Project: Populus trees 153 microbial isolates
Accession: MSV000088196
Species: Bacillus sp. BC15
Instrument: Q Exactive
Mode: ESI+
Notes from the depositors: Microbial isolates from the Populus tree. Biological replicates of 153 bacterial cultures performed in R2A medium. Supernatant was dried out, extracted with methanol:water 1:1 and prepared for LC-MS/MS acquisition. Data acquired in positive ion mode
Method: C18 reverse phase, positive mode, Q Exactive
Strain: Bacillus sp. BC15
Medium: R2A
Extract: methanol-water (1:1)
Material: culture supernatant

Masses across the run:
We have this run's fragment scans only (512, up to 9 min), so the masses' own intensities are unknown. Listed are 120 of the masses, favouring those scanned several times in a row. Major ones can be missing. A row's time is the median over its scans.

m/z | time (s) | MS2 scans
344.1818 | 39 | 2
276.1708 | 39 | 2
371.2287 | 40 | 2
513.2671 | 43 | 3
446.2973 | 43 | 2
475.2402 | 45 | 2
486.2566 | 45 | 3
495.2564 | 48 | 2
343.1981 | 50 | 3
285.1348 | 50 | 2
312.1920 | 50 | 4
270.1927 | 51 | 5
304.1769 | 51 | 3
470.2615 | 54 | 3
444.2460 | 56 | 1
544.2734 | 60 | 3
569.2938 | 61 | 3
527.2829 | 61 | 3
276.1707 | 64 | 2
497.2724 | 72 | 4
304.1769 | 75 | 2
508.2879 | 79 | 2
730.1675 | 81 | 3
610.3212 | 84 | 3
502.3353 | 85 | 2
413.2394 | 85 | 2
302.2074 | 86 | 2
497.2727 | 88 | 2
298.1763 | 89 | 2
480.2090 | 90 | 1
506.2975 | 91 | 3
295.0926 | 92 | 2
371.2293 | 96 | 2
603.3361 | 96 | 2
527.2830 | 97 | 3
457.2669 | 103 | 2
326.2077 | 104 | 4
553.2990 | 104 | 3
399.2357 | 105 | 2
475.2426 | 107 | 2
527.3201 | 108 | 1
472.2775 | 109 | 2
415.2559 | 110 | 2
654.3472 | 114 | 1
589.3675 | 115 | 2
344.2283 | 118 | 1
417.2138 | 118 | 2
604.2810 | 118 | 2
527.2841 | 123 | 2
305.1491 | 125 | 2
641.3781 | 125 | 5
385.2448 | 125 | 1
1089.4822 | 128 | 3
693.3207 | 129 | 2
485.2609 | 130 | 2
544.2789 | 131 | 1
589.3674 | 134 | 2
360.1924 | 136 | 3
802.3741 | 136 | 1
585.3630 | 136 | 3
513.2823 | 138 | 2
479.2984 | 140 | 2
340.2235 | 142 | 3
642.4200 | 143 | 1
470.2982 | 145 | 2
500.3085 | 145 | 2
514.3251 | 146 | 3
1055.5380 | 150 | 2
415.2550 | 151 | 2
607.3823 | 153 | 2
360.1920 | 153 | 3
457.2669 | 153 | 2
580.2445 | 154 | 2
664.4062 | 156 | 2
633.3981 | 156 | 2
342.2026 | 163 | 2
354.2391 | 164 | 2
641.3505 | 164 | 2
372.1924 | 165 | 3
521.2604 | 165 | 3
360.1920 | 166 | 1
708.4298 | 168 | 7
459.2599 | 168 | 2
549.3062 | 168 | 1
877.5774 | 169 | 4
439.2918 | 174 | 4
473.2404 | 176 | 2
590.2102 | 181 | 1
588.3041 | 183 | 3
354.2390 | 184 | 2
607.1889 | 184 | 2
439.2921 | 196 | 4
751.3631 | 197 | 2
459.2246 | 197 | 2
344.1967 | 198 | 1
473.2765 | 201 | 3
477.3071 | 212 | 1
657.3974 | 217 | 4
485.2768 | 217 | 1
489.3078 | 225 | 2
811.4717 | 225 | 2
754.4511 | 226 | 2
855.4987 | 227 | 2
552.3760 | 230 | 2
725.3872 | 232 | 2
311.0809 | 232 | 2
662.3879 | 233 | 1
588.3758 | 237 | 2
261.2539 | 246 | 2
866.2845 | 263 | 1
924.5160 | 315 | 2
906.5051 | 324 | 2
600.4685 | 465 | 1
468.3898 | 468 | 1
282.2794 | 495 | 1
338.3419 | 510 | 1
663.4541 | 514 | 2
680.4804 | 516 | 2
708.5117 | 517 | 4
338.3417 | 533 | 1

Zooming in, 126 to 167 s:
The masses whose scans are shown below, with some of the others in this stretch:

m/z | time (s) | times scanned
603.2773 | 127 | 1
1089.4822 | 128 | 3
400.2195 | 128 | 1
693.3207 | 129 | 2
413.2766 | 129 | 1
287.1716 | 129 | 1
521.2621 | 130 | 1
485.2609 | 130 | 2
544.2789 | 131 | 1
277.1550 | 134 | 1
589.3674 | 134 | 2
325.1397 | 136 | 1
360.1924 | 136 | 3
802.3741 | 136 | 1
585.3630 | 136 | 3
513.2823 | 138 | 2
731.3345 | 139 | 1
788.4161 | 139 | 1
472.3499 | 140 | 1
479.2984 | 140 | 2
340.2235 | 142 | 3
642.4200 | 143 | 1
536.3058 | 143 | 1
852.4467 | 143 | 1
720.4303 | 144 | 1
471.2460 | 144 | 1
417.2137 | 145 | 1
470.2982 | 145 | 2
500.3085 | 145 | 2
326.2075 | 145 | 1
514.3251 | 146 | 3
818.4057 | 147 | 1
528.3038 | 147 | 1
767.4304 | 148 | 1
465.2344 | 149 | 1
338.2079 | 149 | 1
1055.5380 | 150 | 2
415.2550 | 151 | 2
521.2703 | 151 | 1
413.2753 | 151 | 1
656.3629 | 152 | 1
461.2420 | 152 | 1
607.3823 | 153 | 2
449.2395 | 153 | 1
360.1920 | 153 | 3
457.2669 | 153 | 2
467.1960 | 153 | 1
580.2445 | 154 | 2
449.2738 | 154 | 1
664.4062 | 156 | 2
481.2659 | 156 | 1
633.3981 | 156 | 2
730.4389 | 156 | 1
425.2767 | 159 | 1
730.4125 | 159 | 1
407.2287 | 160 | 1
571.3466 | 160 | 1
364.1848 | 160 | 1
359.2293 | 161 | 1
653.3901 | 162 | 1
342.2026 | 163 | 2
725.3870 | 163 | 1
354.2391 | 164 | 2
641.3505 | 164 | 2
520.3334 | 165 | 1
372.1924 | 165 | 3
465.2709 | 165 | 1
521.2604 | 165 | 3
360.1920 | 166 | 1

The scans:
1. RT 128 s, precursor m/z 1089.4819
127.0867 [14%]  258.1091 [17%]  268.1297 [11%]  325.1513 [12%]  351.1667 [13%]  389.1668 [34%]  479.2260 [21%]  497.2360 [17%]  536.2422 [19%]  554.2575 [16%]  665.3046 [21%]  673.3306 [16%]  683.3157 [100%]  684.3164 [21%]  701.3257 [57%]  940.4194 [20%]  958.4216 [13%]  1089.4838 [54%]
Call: Low-mass fragments fit 127.0867 C6H11N2O+. Formula: undetermined. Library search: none.

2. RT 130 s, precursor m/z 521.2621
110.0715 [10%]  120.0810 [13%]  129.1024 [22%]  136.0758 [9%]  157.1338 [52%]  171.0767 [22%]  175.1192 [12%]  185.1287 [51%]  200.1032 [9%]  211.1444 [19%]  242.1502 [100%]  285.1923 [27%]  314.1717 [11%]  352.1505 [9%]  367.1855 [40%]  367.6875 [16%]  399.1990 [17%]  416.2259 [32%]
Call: C25H37N4O8+; most likely C25H36N4O8 as [M+H]+. No structure assigned. A better scan would help confirm this.
Peak assignments:
- m/z 416.2259 C18H32N4O7+•
- m/z 399.1990 C18H29N3O7+•
- m/z 367.1855 C18H27N2O6+
- m/z 352.1505 C16H22N3O6+
- m/z 314.1717 C14H24N3O5+
- m/z 285.1923 C13H25N4O3+
- m/z 242.1502 C11H20N3O3+
- m/z 211.1444 C11H19N2O2+
- m/z 200.1032 C8H14N3O3+
- m/z 185.1287 C9H17N2O2+
- m/z 175.1192 C6H15N4O2+
- m/z 171.0767 C7H11N2O3+
- m/z 157.1338 C8H17N2O+
- m/z 136.0758 C8H10NO+
- m/z 120.0810 C8H10N+
- m/z 110.0715 C5H8N3+

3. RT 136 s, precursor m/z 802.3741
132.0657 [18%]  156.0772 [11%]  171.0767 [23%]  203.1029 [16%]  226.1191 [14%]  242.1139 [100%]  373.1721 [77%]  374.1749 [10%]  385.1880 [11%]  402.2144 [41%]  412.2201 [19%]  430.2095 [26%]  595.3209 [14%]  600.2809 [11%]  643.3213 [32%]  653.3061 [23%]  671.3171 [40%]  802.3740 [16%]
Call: Low-mass fragments fit 171.0767 C7H11N2O3+, 156.0772 C6H10N3O2+, 132.0657 C5H10NO3+. Formula: undetermined. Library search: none.

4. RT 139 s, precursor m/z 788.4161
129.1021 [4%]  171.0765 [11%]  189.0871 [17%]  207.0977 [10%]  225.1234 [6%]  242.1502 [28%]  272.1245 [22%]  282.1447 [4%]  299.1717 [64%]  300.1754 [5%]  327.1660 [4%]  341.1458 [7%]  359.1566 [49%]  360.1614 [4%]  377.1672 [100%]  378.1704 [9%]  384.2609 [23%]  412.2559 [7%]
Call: Ion formula probably C36H59N7NaO11+. Another ion of the same compound would help confirm this.
Peak assignments:
- m/z 299.1717 C13H23N4O4+
- m/z 272.1245 C11H18N3O5+
- m/z 242.1502 C11H20N3O3+
- m/z 225.1234 C11H17N2O3+
- m/z 207.0977 C7H15N2O5+
- m/z 189.0871 C7H13N2O4+
- m/z 171.0765 C7H11N2O3+

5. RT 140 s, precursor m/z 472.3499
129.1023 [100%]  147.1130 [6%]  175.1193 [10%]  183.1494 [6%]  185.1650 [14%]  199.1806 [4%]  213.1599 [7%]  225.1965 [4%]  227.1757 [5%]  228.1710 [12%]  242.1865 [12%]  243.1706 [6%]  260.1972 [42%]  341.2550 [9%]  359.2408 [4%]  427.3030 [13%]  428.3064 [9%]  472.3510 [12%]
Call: C23H46N5O5+; most likely C23H45N5O5 as [M+H]+. No structure assigned.
Peak assignments:
- m/z 472.3510 precursor
- m/z 427.3030 C22H41N3O5+•
- m/z 341.2550 C17H33N4O3+
- m/z 260.1972 C12H26N3O3+
- m/z 243.1706 C12H23N2O3+
- m/z 242.1865 C12H24N3O2+
- m/z 228.1710 C11H22N3O2+
- m/z 227.1757 C12H23N2O2+
- m/z 225.1965 C13H25N2O+
- m/z 213.1599 C11H21N2O2+
- m/z 199.1806 C11H23N2O+
- m/z 185.1650 C10H21N2O+
- m/z 183.1494 C10H19N2O+
- m/z 175.1193 C6H15N4O2+
- m/z 147.1130 C6H15N2O2+

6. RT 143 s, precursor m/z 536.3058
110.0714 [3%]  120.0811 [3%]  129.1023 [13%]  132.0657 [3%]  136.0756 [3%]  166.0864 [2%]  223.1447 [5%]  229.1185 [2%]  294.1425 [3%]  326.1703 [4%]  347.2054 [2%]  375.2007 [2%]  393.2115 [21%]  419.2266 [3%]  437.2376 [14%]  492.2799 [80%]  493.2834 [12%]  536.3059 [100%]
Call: Ion formula probably C24H43N5NaO7+.
Peak assignments:
- m/z 536.3059 precursor
- m/z 492.2799 C22H39N5NaO6+
- m/z 437.2376 C19H34N4NaO6+
- m/z 393.2115 C17H30N4NaO5+
- m/z 223.1447 C12H19N2O2+
- m/z 132.0657 C5H10NO3+
- m/z 120.0811 C8H10N+

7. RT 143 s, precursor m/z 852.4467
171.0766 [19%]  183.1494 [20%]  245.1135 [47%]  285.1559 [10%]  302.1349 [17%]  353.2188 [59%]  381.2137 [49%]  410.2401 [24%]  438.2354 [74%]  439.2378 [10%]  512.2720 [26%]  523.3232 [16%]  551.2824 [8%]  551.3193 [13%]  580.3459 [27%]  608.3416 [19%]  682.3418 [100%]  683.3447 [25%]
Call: C38H62N9O13+; most likely C38H61N9O13 as [M+H]+. No structure assigned.
Peak assignments:
- m/z 302.1349 C12H20N3O6+
- m/z 285.1559 C12H21N4O4+
- m/z 245.1135 C10H17N2O5+
- m/z 183.1494 C10H19N2O+
- m/z 171.0766 C7H11N2O3+

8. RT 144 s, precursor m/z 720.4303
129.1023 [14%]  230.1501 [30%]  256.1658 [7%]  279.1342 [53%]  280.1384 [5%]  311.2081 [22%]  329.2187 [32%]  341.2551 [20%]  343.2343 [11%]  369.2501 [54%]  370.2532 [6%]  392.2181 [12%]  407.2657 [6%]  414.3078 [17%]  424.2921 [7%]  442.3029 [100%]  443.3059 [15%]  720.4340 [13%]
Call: Tentatively CCC(C)C(NC(=O)C(NC(=O)C(CCCCN)NC(=O)C(N)C(C)O)C(C)C)C(=O)N1CCCC1C(=O)NC(Cc1ccc(O)cc1)C(=O)O or a related isomer (C35H57N7O9, [M+H]+).
Peak assignments:
- m/z 720.4340 precursor
- m/z 414.3078 C20H40N5O4+
- m/z 343.2343 C16H31N4O4+
- m/z 341.2551 C17H33N4O3+
- m/z 329.2187 C15H29N4O4+
- m/z 311.2081 C15H27N4O3+
- m/z 279.1342 C14H19N2O4+
- m/z 256.1658 C12H22N3O3+
- m/z 230.1501 C10H20N3O3+

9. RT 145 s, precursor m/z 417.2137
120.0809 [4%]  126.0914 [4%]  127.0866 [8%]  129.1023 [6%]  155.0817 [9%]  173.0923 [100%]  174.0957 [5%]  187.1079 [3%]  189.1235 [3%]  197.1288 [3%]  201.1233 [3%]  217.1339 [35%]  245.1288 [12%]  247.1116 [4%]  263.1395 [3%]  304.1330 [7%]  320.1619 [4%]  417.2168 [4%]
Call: C21H29N4O5+; most likely C21H28N4O5 as [M+H]+. No structure assigned.
Ranked candidates for C21H28N4O5 [M+H]+:
- 52% O=C(O)CNC(=O)C1CCCN1C(=O)C(Cc1ccccc1)NC(=O)C1CCCN1
- 48% none of these
Peak assignments:
- m/z 417.2168 precursor
- m/z 304.1330 C20H18NO2+
- m/z 245.1288 C14H17N2O2+
- m/z 217.1339 C13H17N2O+
- m/z 173.0923 C7H13N2O3+
- m/z 155.0817 C7H11N2O2+
- m/z 127.0866 C6H11N2O+
- m/z 120.0809 C8H10N+

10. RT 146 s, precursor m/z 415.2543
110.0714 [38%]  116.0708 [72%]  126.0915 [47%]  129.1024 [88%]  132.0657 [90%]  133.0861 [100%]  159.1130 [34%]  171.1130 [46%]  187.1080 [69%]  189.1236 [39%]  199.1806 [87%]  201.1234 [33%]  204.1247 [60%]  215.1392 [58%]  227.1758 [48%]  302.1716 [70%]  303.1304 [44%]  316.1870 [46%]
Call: Low-mass fragments fit 171.1130 C8H15N2O2+, 159.1130 C7H15N2O2+, 133.0861 C6H13O3+, 132.0657 C5H10NO3+, 126.0915 C7H12NO+, 116.0708 C5H10NO2+, 110.0714 C5H8N3+. Often a marker: 133.0861 (polyethylene glycol unit), 110.0714 (histidine immonium); isomers are possible. Formula candidates: C19H35N4O6+, score 0.09. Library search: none.

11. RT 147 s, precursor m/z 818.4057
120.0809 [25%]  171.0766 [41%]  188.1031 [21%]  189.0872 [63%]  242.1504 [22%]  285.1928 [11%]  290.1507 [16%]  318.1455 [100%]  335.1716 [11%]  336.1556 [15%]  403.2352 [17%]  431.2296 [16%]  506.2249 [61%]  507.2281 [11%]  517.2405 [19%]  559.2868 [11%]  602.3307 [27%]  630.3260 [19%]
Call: Low-mass fragments fit 171.0766 C7H11N2O3+, 120.0809 C8H10N+. Often a marker: 120.0809 (phenylalanine immonium); isomers are possible. Formula: undetermined. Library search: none.

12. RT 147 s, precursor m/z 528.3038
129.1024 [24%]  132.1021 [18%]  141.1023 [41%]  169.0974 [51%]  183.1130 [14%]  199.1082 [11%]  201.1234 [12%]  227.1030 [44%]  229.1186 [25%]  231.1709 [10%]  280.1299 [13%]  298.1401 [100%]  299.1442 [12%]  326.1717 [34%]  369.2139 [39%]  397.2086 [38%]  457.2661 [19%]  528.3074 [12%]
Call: Low-mass fragments fit 169.0974 C8H13N2O2+, 141.1023 C7H13N2O+, 132.1021 C6H14NO2+. Formula: undetermined. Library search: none.

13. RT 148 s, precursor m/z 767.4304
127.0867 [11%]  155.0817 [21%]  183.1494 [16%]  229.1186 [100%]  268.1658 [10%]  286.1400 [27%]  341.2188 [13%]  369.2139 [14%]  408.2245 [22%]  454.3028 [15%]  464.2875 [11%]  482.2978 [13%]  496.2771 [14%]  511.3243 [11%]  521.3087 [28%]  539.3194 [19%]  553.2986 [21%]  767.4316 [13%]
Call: Low-mass fragments fit 155.0817 C7H11N2O2+, 127.0867 C6H11N2O+. Formula: undetermined. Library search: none.

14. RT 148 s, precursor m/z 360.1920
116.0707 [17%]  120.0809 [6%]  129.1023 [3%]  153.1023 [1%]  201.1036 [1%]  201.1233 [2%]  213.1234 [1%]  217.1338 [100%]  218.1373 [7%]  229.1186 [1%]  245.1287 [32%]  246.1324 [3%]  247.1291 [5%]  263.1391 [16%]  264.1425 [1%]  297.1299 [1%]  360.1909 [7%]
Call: Likely Pro-Phe-Pro, O=C(NC(Cc1ccccc1)C(=O)N1CCCC1C(=O)O)C1CCCN1 or a close isomer (C19H25N3O4, [M+H]+). Class: Polypeptides.
Peak assignments:
- m/z 360.1909 precursor
- m/z 263.1391 C14H19N2O3+
- m/z 245.1287 C14H17N2O2+
- m/z 217.1338 C13H17N2O+
- m/z 120.0809 C8H10N+
- m/z 116.0707 C5H10NO2+

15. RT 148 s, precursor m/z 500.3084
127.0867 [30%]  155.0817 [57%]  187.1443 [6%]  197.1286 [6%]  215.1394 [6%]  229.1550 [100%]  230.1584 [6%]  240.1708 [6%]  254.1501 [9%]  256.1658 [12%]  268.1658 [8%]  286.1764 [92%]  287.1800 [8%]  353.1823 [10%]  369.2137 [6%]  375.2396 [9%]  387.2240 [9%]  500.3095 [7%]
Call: C23H42N5O7+; most likely C23H41N5O7 as [M+H]+. No structure assigned. Class: Polypeptides.
Peak assignments:
- m/z 500.3095 precursor
- m/z 387.2240 C17H31N4O6+
- m/z 369.2137 C17H29N4O5+
- m/z 353.1823 C16H25N4O5+
- m/z 286.1764 C13H24N3O4+
- m/z 268.1658 C13H22N3O3+
- m/z 256.1658 C12H22N3O3+
- m/z 254.1501 C12H20N3O3+
- m/z 240.1708 C12H22N3O2+
- m/z 229.1550 C11H21N2O3+
- m/z 215.1394 C10H19N2O3+
- m/z 197.1286 C10H17N2O2+
- m/z 187.1443 C9H19N2O2+
- m/z 155.0817 C7H11N2O2+
- m/z 127.0867 C6H11N2O+

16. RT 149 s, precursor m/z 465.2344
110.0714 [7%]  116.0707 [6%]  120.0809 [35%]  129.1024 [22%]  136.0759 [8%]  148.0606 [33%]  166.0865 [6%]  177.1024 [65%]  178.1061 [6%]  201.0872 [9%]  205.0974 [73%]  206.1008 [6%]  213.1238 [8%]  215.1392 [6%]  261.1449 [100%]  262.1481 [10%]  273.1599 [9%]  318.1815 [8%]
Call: C22H33N4O7+; most likely C22H32N4O7 as [M+H]+. No structure assigned. Class: Polypeptides.
Peak assignments:
- m/z 318.1815 C17H24N3O3+
- m/z 273.1599 C16H21N2O2+
- m/z 261.1449 C11H21N2O5+
- m/z 215.1392 C10H19N2O3+
- m/z 213.1238 C10H17N2O3+
- m/z 205.0974 C11H13N2O2+
- m/z 201.0872 C8H13N2O4+
- m/z 177.1024 C10H13N2O+
- m/z 166.0865 C9H12NO2+
- m/z 148.0606 C5H10NO4+
- m/z 136.0759 C8H10NO+
- m/z 120.0809 C8H10N+
- m/z 116.0707 C5H10NO2+
- m/z 110.0714 C5H8N3+

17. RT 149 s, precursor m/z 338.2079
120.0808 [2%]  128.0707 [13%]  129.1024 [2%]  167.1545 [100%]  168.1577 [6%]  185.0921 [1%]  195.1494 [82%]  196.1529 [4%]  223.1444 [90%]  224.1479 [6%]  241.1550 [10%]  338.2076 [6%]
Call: C17H28N3O4+; most likely C17H27N3O4 as [M+H]+. No structure assigned.
Peak assignments:
- m/z 338.2076 precursor
- m/z 241.1550 C12H21N2O3+
- m/z 223.1444 C12H19N2O2+
- m/z 195.1494 C11H19N2O+
- m/z 167.1545 C10H19N2+
- m/z 128.0707 C6H10NO2+

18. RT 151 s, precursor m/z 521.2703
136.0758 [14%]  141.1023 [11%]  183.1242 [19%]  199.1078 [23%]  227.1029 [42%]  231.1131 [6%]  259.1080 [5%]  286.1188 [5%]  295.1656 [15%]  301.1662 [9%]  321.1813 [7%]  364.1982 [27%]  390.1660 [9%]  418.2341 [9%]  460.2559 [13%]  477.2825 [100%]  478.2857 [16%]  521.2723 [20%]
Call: Ion formula probably C24H37N6O7+.
Peak assignments:
- m/z 521.2723 precursor
- m/z 477.2825 C23H37N6O5+
- m/z 460.2559 C23H34N5O5+
- m/z 418.2341 C22H32N3O5+
- m/z 390.1660 C19H24N3O6+
- m/z 364.1982 C17H26N5O4+
- m/z 321.1813 C17H25N2O4+
- m/z 301.1662 C16H21N4O2+
- m/z 295.1656 C15H23N2O4+
- m/z 286.1188 C15H16N3O3+
- m/z 259.1080 C14H15N2O3+
- m/z 231.1131 C13H15N2O2+
- m/z 227.1029 C10H15N2O4+
- m/z 199.1078 C9H15N2O3+
- m/z 183.1242 C8H15N4O+
- m/z 141.1023 C7H13N2O+
- m/z 136.0758 C8H10NO+

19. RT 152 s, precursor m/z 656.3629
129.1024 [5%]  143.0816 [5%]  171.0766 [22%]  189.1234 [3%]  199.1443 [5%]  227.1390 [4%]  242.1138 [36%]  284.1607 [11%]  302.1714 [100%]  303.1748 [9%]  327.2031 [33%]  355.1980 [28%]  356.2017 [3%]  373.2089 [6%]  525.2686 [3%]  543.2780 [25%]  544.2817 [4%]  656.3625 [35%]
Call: Low-mass fragments fit 171.0766 C7H11N2O3+, 143.0816 C6H11N2O2+. Formula: undetermined. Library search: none.

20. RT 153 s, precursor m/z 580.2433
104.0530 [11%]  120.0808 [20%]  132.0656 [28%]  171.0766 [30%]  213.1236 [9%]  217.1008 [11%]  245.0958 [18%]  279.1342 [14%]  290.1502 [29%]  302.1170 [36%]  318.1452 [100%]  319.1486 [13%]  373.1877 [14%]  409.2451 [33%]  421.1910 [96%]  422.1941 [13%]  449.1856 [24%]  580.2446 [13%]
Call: Low-mass fragments fit 171.0766 C7H11N2O3+, 132.0656 C5H10NO3+, 120.0808 C8H10N+. Often a marker: 120.0808 (phenylalanine immonium); isomers are possible. Formula candidates: C26H38N5O8S+, score 0.15. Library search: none.

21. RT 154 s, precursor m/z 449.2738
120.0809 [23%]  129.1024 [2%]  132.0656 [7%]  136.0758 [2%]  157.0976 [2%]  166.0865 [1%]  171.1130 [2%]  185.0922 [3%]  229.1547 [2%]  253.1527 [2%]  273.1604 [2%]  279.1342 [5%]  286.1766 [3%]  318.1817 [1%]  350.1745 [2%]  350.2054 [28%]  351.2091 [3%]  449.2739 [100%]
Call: Low-mass fragments fit 171.1130 C8H15N2O2+, 157.0976 C7H13N2O2+, 136.0758 C8H10NO+, 132.0656 C5H10NO3+, 120.0809 C8H10N+. Often a marker: 120.0809 (phenylalanine immonium); isomers are possible. Formula: undetermined. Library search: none.

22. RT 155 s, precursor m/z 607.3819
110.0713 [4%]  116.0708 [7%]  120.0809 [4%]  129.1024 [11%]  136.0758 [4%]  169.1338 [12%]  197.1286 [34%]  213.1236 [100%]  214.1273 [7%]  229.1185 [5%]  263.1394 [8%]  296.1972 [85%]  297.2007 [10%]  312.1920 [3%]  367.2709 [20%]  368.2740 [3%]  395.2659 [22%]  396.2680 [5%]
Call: Tentatively CC(C)C(NC(=O)C1CCCN1)C(=O)NC(C(=O)NC(C(=O)N1CCCC1C(=O)N1CCCC1C(=O)O)C(C)C)C(C)C or a related isomer (C30H50N6O7, [M+H]+). Class: Polypeptides.
Peak assignments:
- m/z 395.2659 C20H35N4O4+
- m/z 367.2709 C19H35N4O3+
- m/z 296.1972 C15H26N3O3+
- m/z 263.1394 C14H19N2O3+
- m/z 229.1185 C10H17N2O4+
- m/z 213.1236 C10H17N2O3+
- m/z 197.1286 C10H17N2O2+
- m/z 169.1338 C9H17N2O+
- m/z 116.0708 C5H10NO2+
- m/z 110.0713 C5H8N3+

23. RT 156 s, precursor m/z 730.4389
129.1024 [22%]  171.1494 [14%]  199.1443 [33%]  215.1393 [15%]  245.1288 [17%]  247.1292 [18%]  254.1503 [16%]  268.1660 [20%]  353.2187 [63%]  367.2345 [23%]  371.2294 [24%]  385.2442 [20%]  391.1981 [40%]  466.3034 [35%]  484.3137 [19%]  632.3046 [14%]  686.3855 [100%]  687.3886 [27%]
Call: Low-mass fragments fit 171.1494 C9H19N2O+. Formula: undetermined. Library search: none.

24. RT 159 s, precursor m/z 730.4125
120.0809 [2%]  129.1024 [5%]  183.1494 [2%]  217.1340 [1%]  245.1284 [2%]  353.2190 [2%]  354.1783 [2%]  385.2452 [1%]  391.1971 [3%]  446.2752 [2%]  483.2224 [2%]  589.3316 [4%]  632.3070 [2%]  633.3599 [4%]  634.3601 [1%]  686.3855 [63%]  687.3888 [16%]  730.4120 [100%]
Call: Likely CC(C)C(NC(=O)C(NC(=O)C1CCCN1C(=O)C(N)C(C)O)C(C)C)C(=O)NC(C(=O)N1CCCC1C(=O)N1CCCC1C(=O)O)C(C)C or a close isomer (C34H57N7O9, [M+Na]+). Class: Polypeptides. Another ion of the same compound would help confirm this.
Peak assignments:
- m/z 730.4120 precursor
- m/z 589.3316 C27H46N6NaO7+

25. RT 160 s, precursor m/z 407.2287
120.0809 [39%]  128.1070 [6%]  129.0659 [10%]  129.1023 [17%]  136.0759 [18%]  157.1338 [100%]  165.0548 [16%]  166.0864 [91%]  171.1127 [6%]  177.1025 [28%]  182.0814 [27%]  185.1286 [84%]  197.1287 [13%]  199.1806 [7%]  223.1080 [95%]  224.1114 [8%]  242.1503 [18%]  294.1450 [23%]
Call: C20H31N4O5+; most likely C20H30N4O5 as [M+H]+. No structure assigned. Class: Polypeptides.
Ranked candidates for C20H30N4O5 [M+H]+:
- 15% CCC(C)C(N)C(=O)NC(C)C(=O)NCC(=O)NC(Cc1ccccc1)C(=O)O
- 12% CC(C)CC(N)C(=O)NC(C)C(=O)NCC(=O)NC(Cc1ccccc1)C(=O)O (in silico)
- 3% CC(C)CC(NC(=O)C(C)N)C(=O)NCC(=O)NC(Cc1ccccc1)C(=O)O (in silico)
- 70% none of these
Peak assignments:
- m/z 294.1450 C14H20N3O4+
- m/z 242.1503 C11H20N3O3+
- m/z 223.1080 C11H15N2O3+
- m/z 199.1806 C11H23N2O+
- m/z 197.1287 C10H17N2O2+
- m/z 185.1286 C9H17N2O2+
- m/z 182.0814 C9H12NO3+
- m/z 177.1025 C10H13N2O+
- m/z 171.1127 C8H15N2O2+
- m/z 166.0864 C9H12NO2+
- m/z 165.0548 C9H9O3+
- m/z 157.1338 C8H17N2O+
- m/z 136.0759 C8H10NO+
- m/z 129.0659 C5H9N2O2+
- m/z 128.1070 C7H14NO+
- m/z 120.0809 C8H10N+

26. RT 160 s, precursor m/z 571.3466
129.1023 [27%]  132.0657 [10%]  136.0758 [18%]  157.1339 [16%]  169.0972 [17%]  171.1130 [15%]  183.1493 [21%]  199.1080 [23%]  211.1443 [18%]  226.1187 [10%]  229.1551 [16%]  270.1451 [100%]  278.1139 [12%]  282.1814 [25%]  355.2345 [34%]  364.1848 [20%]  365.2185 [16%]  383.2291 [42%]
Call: Low-mass fragments fit 171.1130 C8H15N2O2+, 169.0972 C8H13N2O2+, 157.1339 C8H17N2O+, 136.0758 C8H10NO+, 132.0657 C5H10NO3+. Often a marker: 136.0758 (tyrosine immonium); isomers are possible. Formula candidates: C26H47N6O8+, score 0.15. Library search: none.

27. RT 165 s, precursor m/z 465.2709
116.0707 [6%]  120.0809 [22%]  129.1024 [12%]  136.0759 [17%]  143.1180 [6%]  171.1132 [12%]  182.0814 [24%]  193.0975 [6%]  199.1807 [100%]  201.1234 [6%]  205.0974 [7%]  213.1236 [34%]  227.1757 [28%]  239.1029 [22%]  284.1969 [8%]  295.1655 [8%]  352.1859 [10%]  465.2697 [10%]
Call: C23H37N4O6+; most likely C23H36N4O6 as [M+H]+. No structure assigned. Class: Polypeptides.
Ranked candidates for C23H36N4O6 [M+H]+:
- 7% CC(C)CC(N)C(=O)NC(CC(C)C)C(=O)NCC(=O)NC(Cc1ccc(O)cc1)C(=O)O (in silico)
- 5% CCC(C)C(N)C(=O)NC(CC(C)C)C(=O)NCC(=O)NC(Cc1ccc(O)cc1)C(=O)O (in silico)
- 88% none of these
Peak assignments:
- m/z 465.2697 precursor
- m/z 352.1859 C17H26N3O5+
- m/z 295.1655 C15H23N2O4+
- m/z 284.1969 C14H26N3O3+
- m/z 239.1029 C11H15N2O4+
- m/z 227.1757 C12H23N2O2+
- m/z 213.1236 C10H17N2O3+
- m/z 205.0974 C11H13N2O2+
- m/z 201.1234 C9H17N2O3+
- m/z 199.1807 C11H23N2O+
- m/z 193.0975 C10H13N2O2+
- m/z 182.0814 C9H12NO3+
- m/z 171.1132 C8H15N2O2+
- m/z 143.1180 C7H15N2O+
- m/z 136.0759 C8H10NO+
- m/z 120.0809 C8H10N+
- m/z 116.0707 C5H10NO2+

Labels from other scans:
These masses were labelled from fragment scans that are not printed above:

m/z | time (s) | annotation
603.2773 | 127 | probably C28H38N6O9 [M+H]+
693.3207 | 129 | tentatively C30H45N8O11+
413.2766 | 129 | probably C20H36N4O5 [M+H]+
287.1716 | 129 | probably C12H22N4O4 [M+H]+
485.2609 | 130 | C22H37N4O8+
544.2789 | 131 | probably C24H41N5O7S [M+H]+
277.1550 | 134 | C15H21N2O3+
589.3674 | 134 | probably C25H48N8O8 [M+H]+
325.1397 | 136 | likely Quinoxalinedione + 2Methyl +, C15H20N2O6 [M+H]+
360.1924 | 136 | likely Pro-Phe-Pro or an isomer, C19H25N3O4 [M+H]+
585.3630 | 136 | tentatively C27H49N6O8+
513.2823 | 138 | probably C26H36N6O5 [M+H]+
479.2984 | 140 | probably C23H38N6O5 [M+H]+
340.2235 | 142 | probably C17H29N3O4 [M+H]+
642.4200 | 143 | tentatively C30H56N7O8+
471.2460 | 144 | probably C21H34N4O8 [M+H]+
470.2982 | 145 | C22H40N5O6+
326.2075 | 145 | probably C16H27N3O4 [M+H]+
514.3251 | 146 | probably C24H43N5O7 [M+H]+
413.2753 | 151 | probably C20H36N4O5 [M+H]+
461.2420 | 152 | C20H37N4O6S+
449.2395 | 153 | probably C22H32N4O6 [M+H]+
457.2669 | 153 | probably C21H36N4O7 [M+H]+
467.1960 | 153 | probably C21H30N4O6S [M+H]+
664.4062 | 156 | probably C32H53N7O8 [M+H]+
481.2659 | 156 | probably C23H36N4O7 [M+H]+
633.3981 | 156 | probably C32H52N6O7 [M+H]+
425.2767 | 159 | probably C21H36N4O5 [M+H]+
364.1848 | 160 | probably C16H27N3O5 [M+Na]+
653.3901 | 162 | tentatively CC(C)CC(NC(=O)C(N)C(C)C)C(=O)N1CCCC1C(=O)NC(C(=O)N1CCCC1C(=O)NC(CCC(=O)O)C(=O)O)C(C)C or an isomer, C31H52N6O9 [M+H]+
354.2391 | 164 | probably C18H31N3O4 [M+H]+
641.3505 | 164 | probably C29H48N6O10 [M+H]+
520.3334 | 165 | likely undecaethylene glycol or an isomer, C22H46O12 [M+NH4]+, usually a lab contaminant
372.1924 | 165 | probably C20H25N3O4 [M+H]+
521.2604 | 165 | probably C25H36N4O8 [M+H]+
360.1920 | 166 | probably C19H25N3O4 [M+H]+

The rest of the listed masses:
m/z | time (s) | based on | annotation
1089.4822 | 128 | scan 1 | unknown
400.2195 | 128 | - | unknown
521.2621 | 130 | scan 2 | probably C25H36N4O8 [M+H]+
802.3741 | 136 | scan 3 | unknown
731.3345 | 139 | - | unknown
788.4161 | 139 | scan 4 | tentatively C36H59N7NaO11+
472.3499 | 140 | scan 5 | probably C23H45N5O5 [M+H]+
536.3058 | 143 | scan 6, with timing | probably [M+Na]+ of the molecule that gives 514.3251 (C24H43N5O7)
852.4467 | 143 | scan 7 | probably C38H61N9O13 [M+H]+
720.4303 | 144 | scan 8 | tentatively CCC(C)C(NC(=O)C(NC(=O)C(CCCCN)NC(=O)C(N)C(C)O)C(C)C)C(=O)N1CCCC1C(=O)NC(Cc1ccc(O)cc1)C(=O)O or an isomer, C35H57N7O9 [M+H]+
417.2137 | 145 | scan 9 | probably C21H28N4O5 [M+H]+
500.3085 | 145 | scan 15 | probably C23H41N5O7 [M+H]+
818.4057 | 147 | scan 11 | unknown
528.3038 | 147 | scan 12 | unknown
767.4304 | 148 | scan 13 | unknown
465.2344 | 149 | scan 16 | probably C22H32N4O7 [M+H]+
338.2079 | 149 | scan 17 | probably C17H27N3O4 [M+H]+
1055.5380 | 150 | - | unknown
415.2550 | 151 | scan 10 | unknown
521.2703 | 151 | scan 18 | tentatively C24H37N6O7+
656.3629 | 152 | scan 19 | unknown
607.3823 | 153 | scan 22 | tentatively CC(C)C(NC(=O)C1CCCN1)C(=O)NC(C(=O)NC(C(=O)N1CCCC1C(=O)N1CCCC1C(=O)O)C(C)C)C(C)C or an isomer, C30H50N6O7 [M+H]+
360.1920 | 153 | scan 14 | likely Pro-Phe-Pro or an isomer, C19H25N3O4 [M+H]+
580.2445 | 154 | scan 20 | unknown
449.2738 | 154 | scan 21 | unknown
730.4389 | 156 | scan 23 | unknown
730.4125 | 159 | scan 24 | likely CC(C)C(NC(=O)C(NC(=O)C1CCCN1C(=O)C(N)C(C)O)C(C)C)C(=O)NC(C(=O)N1CCCC1C(=O)N1CCCC1C(=O)O)C(C)C or an isomer, C34H57N7O9 [M+Na]+
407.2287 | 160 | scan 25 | probably C20H30N4O5 [M+H]+
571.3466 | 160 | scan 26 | unknown
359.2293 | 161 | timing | probably [M+NH4]+ of the molecule that gives 364.1848 (C16H27N3O5)
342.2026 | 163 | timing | probably [M+H]+ of the molecule that gives 364.1848 (C16H27N3O5)
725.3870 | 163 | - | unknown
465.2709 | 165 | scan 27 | probably C23H36N4O6 [M+H]+

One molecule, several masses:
- At 146 s, 2 masses probably come from one molecule, C24H43N5O7: 514.3251 [M+H]+ and 536.3058 [M+Na]+.
- At 160 s, 3 masses probably come from one molecule, C16H27N3O5: 364.1848 [M+Na]+, 342.2026 [M+H]+ and 359.2293 [M+NH4]+.